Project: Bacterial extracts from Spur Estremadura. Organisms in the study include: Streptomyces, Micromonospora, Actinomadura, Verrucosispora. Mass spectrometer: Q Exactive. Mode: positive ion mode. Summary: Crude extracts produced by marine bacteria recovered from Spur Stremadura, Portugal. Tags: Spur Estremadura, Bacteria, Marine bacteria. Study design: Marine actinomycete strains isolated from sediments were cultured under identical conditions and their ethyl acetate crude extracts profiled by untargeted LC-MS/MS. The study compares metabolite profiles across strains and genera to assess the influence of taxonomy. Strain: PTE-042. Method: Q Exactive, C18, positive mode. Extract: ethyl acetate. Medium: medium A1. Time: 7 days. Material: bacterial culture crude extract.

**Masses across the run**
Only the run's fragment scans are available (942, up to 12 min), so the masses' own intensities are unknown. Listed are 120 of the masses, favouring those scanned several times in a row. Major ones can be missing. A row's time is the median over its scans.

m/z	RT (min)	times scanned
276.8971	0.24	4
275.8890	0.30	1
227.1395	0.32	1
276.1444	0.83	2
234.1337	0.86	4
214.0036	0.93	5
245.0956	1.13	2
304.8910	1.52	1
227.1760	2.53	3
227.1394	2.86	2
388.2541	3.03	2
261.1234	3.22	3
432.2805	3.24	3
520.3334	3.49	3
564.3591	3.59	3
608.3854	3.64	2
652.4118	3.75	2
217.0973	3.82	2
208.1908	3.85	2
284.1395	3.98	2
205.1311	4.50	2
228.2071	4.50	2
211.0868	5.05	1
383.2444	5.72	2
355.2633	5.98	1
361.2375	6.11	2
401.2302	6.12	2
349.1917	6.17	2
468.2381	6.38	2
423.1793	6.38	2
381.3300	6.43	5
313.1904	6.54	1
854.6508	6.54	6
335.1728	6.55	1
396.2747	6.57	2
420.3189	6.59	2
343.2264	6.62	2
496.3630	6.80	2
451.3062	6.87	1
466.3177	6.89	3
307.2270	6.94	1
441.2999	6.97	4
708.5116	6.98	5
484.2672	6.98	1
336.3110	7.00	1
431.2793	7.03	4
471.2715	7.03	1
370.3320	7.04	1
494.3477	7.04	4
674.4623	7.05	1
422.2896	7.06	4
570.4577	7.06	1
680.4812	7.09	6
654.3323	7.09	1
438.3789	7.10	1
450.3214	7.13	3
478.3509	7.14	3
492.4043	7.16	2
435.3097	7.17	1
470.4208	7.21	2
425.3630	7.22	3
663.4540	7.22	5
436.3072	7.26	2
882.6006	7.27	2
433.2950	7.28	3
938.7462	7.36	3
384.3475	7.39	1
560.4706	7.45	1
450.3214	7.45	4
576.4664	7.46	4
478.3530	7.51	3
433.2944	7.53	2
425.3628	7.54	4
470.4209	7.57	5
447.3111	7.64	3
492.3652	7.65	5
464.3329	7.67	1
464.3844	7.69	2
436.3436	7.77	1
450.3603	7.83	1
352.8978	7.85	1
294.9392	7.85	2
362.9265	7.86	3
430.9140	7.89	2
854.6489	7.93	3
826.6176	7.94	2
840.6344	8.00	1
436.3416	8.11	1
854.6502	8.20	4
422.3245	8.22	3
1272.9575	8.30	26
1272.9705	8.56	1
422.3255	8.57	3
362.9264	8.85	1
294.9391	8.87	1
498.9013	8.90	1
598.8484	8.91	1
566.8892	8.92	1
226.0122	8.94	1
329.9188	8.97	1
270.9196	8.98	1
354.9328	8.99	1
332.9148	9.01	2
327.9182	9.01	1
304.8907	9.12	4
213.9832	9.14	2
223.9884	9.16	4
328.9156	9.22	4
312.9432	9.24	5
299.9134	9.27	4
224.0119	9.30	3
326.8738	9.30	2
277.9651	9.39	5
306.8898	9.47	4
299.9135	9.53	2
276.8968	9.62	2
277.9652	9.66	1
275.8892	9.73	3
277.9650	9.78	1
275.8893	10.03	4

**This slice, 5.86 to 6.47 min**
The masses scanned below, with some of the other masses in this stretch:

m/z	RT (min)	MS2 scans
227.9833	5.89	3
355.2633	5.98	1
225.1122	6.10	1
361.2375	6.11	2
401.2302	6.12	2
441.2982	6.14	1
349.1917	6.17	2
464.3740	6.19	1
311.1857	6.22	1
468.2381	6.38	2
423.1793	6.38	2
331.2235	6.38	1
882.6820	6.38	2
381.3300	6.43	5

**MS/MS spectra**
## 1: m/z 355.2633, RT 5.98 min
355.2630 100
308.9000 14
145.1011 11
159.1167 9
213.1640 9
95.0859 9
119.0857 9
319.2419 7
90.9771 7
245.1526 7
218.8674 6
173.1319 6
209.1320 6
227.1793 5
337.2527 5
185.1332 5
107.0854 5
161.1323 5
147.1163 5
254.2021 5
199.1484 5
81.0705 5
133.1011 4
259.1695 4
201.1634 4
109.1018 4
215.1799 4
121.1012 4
The ion is C24H35O2+. Confidence 0.99. Likely class: Steroids and steroid derivatives.
Annotated peaks:
- 81.0705 C6H9+
- 95.0859 C7H11+
- 107.0854 C8H11+
- 109.1018 C8H13+
- 119.0857 C9H11+
- 121.1012 C9H13+
- 133.1011 C10H13+
- 145.1011 C11H13+
- 147.1163 C11H15+
- 159.1167 C12H15+
- 161.1323 C12H17+
- 185.1332 C14H17+
- 199.1484 C15H19+
- 201.1634 C15H21+
- 209.1320 C16H17+
- 213.1640 C16H21+
- 215.1799 C16H23+
- 227.1793 C17H23+
- 259.1695 C17H23O2+
- 319.2419 C24H31+
- 337.2527 C24H33O+
- 355.2630 C24H35O2+ precursor

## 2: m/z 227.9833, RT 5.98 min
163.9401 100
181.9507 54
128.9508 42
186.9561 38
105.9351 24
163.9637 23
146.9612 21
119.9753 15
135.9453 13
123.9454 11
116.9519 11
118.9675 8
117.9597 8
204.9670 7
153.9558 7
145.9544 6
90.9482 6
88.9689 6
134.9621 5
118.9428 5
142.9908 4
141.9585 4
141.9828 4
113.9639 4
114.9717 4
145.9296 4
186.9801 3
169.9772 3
Likely inorganic or metal-containing ion. Confidence 0.80.

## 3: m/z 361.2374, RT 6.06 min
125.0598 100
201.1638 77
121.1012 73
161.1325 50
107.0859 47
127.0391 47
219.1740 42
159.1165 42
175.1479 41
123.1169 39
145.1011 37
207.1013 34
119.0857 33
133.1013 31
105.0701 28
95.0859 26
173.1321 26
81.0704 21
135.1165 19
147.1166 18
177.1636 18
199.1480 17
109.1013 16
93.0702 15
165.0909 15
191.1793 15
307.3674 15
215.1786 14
The ion is C22H33O4+. Confidence 1.00.
Annotated peaks:
- 81.0704 C6H9+
- 93.0702 C7H9+
- 95.0859 C7H11+
- 105.0701 C8H9+
- 107.0859 C8H11+
- 109.1013 C8H13+
- 119.0857 C9H11+
- 121.1012 C9H13+
- 123.1169 C9H15+
- 125.0598 C7H9O2+
- 127.0391 C6H7O3+
- 133.1013 C10H13+
- 135.1165 C10H15+
- 145.1011 C11H13+
- 147.1166 C11H15+
- 159.1165 C12H15+
- 161.1325 C12H17+
- 165.0909 C10H13O2+
- 173.1321 C13H17+
- 175.1479 C13H19+
- 177.1636 C13H21+
- 191.1793 C14H23+
- 199.1480 C15H19+
- 201.1638 C15H21+
- 207.1013 C12H15O3+
- 219.1740 C15H23O+

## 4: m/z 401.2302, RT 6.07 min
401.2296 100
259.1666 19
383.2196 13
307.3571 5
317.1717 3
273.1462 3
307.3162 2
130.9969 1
C22H34NaO5+; most likely C22H34O5 as [M+Na]+. No structure assigned. Confidence 0.97.
Structure candidates for C22H34O5 [M+Na]+, most likely first:
- CC=C(C)C(O)C(C)C=CC=C(C)CCC(O)CC1=C(C)C(=O)C(C)(O)O1, p=0.32
- CC=C(C)C(O)C(C)C=CC=C(C)CCC(O)CC(=O)C(C)=C(O)C(C)=O, p=0.18
- other, p=0.50
Annotated peaks:
- 130.9969 C4H3O5+
- 259.1666 C15H24NaO2+
- 273.1462 C15H22NaO3+
- 317.1717 C17H26NaO4+
- 383.2196 C22H32NaO4+
- 401.2296 C22H34NaO5+ precursor

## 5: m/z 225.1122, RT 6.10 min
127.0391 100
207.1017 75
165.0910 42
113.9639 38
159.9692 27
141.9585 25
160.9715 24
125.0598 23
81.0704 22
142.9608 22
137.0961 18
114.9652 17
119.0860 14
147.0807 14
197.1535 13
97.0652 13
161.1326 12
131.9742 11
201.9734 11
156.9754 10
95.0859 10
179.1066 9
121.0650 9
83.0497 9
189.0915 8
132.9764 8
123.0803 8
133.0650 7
The ion is C12H17O4+. Confidence 0.97.
Structure candidates for C12H16O4 [M+H]+, most likely first:
- Pogostone, Cc1cc(O)c(C(=O)CCC(C)C)c(=O)o1, p=0.22
- other, p=0.78
Annotated peaks:
- 81.0704 C6H9+
- 83.0497 C5H7O+
- 95.0859 C7H11+
- 97.0652 C6H9O+
- 119.0860 C9H11+
- 121.0650 C8H9O+
- 123.0803 C8H11O+
- 125.0598 C7H9O2+
- 127.0391 C6H7O3+
- 133.0650 C9H9O+
- 137.0961 C9H13O+
- 147.0807 C10H11O+
- 165.0910 C10H13O2+
- 179.1066 C11H15O2+
- 189.0915 C12H13O2+
- 207.1017 C12H15O3+

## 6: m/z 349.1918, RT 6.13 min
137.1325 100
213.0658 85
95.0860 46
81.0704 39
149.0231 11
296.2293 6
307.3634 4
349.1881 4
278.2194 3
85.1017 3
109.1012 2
C22H25N2O2+; most likely C22H24N2O2 as [M+H]+. No structure assigned. Confidence 0.77.
Structure candidates for C22H24N2O2 [M+H]+, most likely first:
- 1-hydroxy-7-oxolavanducyanin, CC1=C(Cn2c3cc(=O)ccc-3nc3c(O)cccc32)CCC(C)(C)C1, p=0.14
- Phenaziterpene A, CC(C)=CCCC(C)=CCOc1cccc2nc3c(O)cccc3nc12, p=0.05
- Phenazine SC, CC(C)=CCCC(C)=CCOc1ccc(O)c2nc3ccccc3nc12, p=0.04
- other, p=0.77
Annotated peaks:
- 81.0704 C6H9+
- 95.0860 C7H11+
- 137.1325 C10H17+
- 213.0658 C12H9N2O2+
- 349.1881 C22H25N2O2+ precursor

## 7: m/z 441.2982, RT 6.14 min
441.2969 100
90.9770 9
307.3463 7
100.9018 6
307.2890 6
Best ion formula, uncertain: C26H42NaO4+. A better scan would help confirm this.

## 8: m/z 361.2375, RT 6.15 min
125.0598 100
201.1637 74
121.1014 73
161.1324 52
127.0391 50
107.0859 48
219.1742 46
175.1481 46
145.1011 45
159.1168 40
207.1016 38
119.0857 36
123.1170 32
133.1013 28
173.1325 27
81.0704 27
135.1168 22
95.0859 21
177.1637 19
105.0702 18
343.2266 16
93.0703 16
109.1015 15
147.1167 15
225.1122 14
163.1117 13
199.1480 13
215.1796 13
The ion is C22H33O4+. Confidence 1.00.
Annotated peaks:
- 81.0704 C6H9+
- 93.0703 C7H9+
- 95.0859 C7H11+
- 105.0702 C8H9+
- 107.0859 C8H11+
- 109.1015 C8H13+
- 119.0857 C9H11+
- 121.1014 C9H13+
- 123.1170 C9H15+
- 125.0598 C7H9O2+
- 127.0391 C6H7O3+
- 133.1013 C10H13+
- 135.1168 C10H15+
- 145.1011 C11H13+
- 147.1167 C11H15+
- 159.1168 C12H15+
- 161.1324 C12H17+
- 163.1117 C11H15O+
- 173.1325 C13H17+
- 175.1481 C13H19+
- 177.1637 C13H21+
- 199.1480 C15H19+
- 201.1637 C15H21+
- 207.1016 C12H15O3+
- 215.1796 C16H23+
- 219.1742 C15H23O+
- 225.1122 C12H17O4+
- 343.2266 C22H31O3+

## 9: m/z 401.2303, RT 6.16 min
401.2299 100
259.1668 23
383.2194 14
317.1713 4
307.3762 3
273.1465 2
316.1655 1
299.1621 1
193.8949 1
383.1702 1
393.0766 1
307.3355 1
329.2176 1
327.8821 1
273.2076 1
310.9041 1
C22H34NaO5+; most likely C22H34O5 as [M+Na]+. No structure assigned. Confidence 0.95.
Structure candidates for C22H34O5 [M+Na]+, most likely first:
- CC=C(C)C(O)C(C)C=CC=C(C)CCC(O)CC1=C(C)C(=O)C(C)(O)O1, p=0.32
- CC=C(C)C(O)C(C)C=CC=C(C)CCC(O)CC(=O)C(C)=C(O)C(C)=O, p=0.18
- other, p=0.50
Annotated peaks:
- 259.1668 C15H24NaO2+
- 273.1465 C15H22NaO3+
- 299.1621 C17H24NaO3+
- 383.2194 C22H32NaO4+
- 401.2299 C22H34NaO5+ precursor

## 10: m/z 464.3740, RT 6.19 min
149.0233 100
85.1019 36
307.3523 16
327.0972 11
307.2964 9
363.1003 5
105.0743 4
The ion is C28H50NO4+. Confidence 0.99.
Structure candidates for C28H46O4 [M+NH4]+, most likely first:
- Didecyl phthalate, CCCCCCCCCCOC(=O)c1ccccc1C(=O)OCCCCCCCCCC, p=0.14
- other, p=0.86
Annotated peaks:
- 85.1019 C6H13+
- 149.0233 C8H5O3+

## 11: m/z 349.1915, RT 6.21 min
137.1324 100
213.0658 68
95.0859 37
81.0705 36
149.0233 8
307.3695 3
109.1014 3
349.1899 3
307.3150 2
C22H25N2O2+; most likely C22H24N2O2 as [M+H]+. No structure assigned. Confidence 0.78.
Structure candidates for C22H24N2O2 [M+H]+, most likely first:
- 1-hydroxy-7-oxolavanducyanin, CC1=C(Cn2c3cc(=O)ccc-3nc3c(O)cccc32)CCC(C)(C)C1, p=0.14
- Phenaziterpene A, CC(C)=CCCC(C)=CCOc1cccc2nc3c(O)cccc3nc12, p=0.05
- Phenazine SC, CC(C)=CCCC(C)=CCOc1ccc(O)c2nc3ccccc3nc12, p=0.04
- other, p=0.77
Annotated peaks:
- 81.0705 C6H9+
- 95.0859 C7H11+
- 137.1324 C10H17+
- 213.0658 C12H9N2O2+
- 349.1899 C22H25N2O2+ precursor

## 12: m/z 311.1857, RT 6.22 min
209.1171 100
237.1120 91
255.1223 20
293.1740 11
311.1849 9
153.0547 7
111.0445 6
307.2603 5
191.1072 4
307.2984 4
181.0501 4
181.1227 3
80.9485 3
C17H27O5+; most likely C17H26O5 as [M+H]+. No structure assigned. Confidence 0.83.
Annotated peaks:
- 111.0445 C6H7O2+
- 153.0547 C8H9O3+
- 181.0501 C9H9O4+
- 191.1072 C12H15O2+
- 209.1171 C12H17O3+
- 237.1120 C13H17O4+
- 255.1223 C13H19O5+
- 293.1740 C17H25O4+
- 311.1849 C17H27O5+ precursor

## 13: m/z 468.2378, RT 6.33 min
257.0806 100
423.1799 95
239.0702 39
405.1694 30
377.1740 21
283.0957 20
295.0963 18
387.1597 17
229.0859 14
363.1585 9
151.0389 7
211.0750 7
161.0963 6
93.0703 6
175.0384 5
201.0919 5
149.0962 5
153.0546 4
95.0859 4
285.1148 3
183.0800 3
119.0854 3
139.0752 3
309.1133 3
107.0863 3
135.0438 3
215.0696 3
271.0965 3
Best ion formula, uncertain: C27H34NO6+. Confidence 0.76.
Annotated peaks:
- 93.0703 C7H9+
- 95.0859 C7H11+
- 149.0962 C10H13O+
- 151.0389 C8H7O3+
- 153.0546 C8H9O3+
- 161.0963 C11H13O+
- 201.0919 C13H13O2+
- 211.0750 C14H11O2+
- 229.0859 C14H13O3+
- 239.0702 C15H11O3+
- 257.0806 C15H13O4+
- 295.0963 C18H15O4+
- 363.1585 C23H23O4+
- 377.1740 C24H25O4+
- 387.1597 C25H23O4+
- 405.1694 C25H25O5+
- 423.1799 C25H27O6+

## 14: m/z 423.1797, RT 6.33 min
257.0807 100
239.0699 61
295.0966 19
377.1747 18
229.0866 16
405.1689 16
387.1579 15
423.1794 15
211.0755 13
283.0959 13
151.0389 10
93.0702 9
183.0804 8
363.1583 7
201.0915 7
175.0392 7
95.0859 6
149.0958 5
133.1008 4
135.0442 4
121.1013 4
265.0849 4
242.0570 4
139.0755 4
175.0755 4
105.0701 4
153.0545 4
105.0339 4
The ion is C25H27O6+. Confidence 0.92.
Annotated peaks:
- 93.0702 C7H9+
- 95.0859 C7H11+
- 121.1013 C9H13+
- 133.1008 C10H13+
- 135.0442 C8H7O2+
- 149.0958 C10H13O+
- 151.0389 C8H7O3+
- 175.0392 C10H7O3+
- 183.0804 C13H11O+
- 201.0915 C13H13O2+
- 211.0755 C14H11O2+
- 229.0866 C14H13O3+
- 239.0699 C15H11O3+
- 257.0807 C15H13O4+
- 283.0959 C17H15O4+
- 295.0966 C18H15O4+
- 363.1583 C23H23O4+
- 377.1747 C24H25O4+
- 405.1689 C25H25O5+
- 423.1794 C25H27O6+ precursor

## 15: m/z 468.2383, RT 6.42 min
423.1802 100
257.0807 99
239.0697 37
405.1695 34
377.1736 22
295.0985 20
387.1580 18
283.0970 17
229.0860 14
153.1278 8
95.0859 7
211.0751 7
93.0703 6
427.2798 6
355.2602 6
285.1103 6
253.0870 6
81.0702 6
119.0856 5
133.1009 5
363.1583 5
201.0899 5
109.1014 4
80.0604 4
Best ion formula, uncertain: C27H34NO6+. Confidence 0.76.
Annotated peaks:
- 81.0702 C6H9+
- 93.0703 C7H9+
- 95.0859 C7H11+
- 109.1014 C8H13+
- 119.0856 C9H11+
- 133.1009 C10H13+
- 153.1278 C10H17O+
- 211.0751 C14H11O2+
- 229.0860 C14H13O3+
- 239.0697 C15H11O3+
- 253.0870 C16H13O3+
- 257.0807 C15H13O4+
- 283.0970 C17H15O4+
- 295.0985 C18H15O4+
- 363.1583 C23H23O4+
- 405.1695 C25H25O5+
- 423.1802 C25H27O6+

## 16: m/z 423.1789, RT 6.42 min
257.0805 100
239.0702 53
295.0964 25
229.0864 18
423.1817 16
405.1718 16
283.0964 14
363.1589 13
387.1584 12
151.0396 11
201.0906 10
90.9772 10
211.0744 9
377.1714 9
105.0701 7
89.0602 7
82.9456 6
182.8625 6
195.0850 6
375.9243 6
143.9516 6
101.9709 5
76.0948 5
The ion is C25H27O6+. Confidence 0.92.
Annotated peaks:
- 105.0701 C8H9+
- 151.0396 C8H7O3+
- 201.0906 C13H13O2+
- 229.0864 C14H13O3+
- 239.0702 C15H11O3+
- 257.0805 C15H13O4+
- 283.0964 C17H15O4+
- 295.0964 C18H15O4+
- 363.1589 C23H23O4+
- 387.1584 C25H23O4+
- 405.1718 C25H25O5+
- 423.1817 C25H27O6+ precursor

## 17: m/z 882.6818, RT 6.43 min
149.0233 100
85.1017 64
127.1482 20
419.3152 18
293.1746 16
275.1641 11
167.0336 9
Low-mass fragments fit 127.1482 C9H19+, 85.1017 C6H13+. Formula: undetermined. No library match.

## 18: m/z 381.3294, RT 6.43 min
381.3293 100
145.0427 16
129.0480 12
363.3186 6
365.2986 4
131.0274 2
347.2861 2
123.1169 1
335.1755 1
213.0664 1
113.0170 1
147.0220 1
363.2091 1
Losses from the precursor: H2O to 363.3186. Low-mass fragments fit 123.1169 C9H15+. Formula: undetermined. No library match.

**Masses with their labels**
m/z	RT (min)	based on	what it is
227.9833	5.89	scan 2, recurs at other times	probably an inorganic or metal-containing ion (perhaps background, or a peak's tail)
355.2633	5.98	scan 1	C24H35O2+
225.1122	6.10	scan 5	C12H17O4+
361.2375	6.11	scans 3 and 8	C22H33O4+
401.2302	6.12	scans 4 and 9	probably C22H34O5 [M+Na]+
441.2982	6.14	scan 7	tentatively C26H42NaO4+
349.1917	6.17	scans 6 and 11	probably C22H24N2O2 [M+H]+
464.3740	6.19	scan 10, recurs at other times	C28H50NO4+ (perhaps background, or a peak's tail)
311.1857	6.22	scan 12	probably C17H26O5 [M+H]+
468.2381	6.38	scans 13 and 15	tentatively C27H34NO6+
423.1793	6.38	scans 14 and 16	C25H27O6+
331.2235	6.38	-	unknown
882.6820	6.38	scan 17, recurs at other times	unknown (perhaps background, or a peak's tail)
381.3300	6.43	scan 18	unknown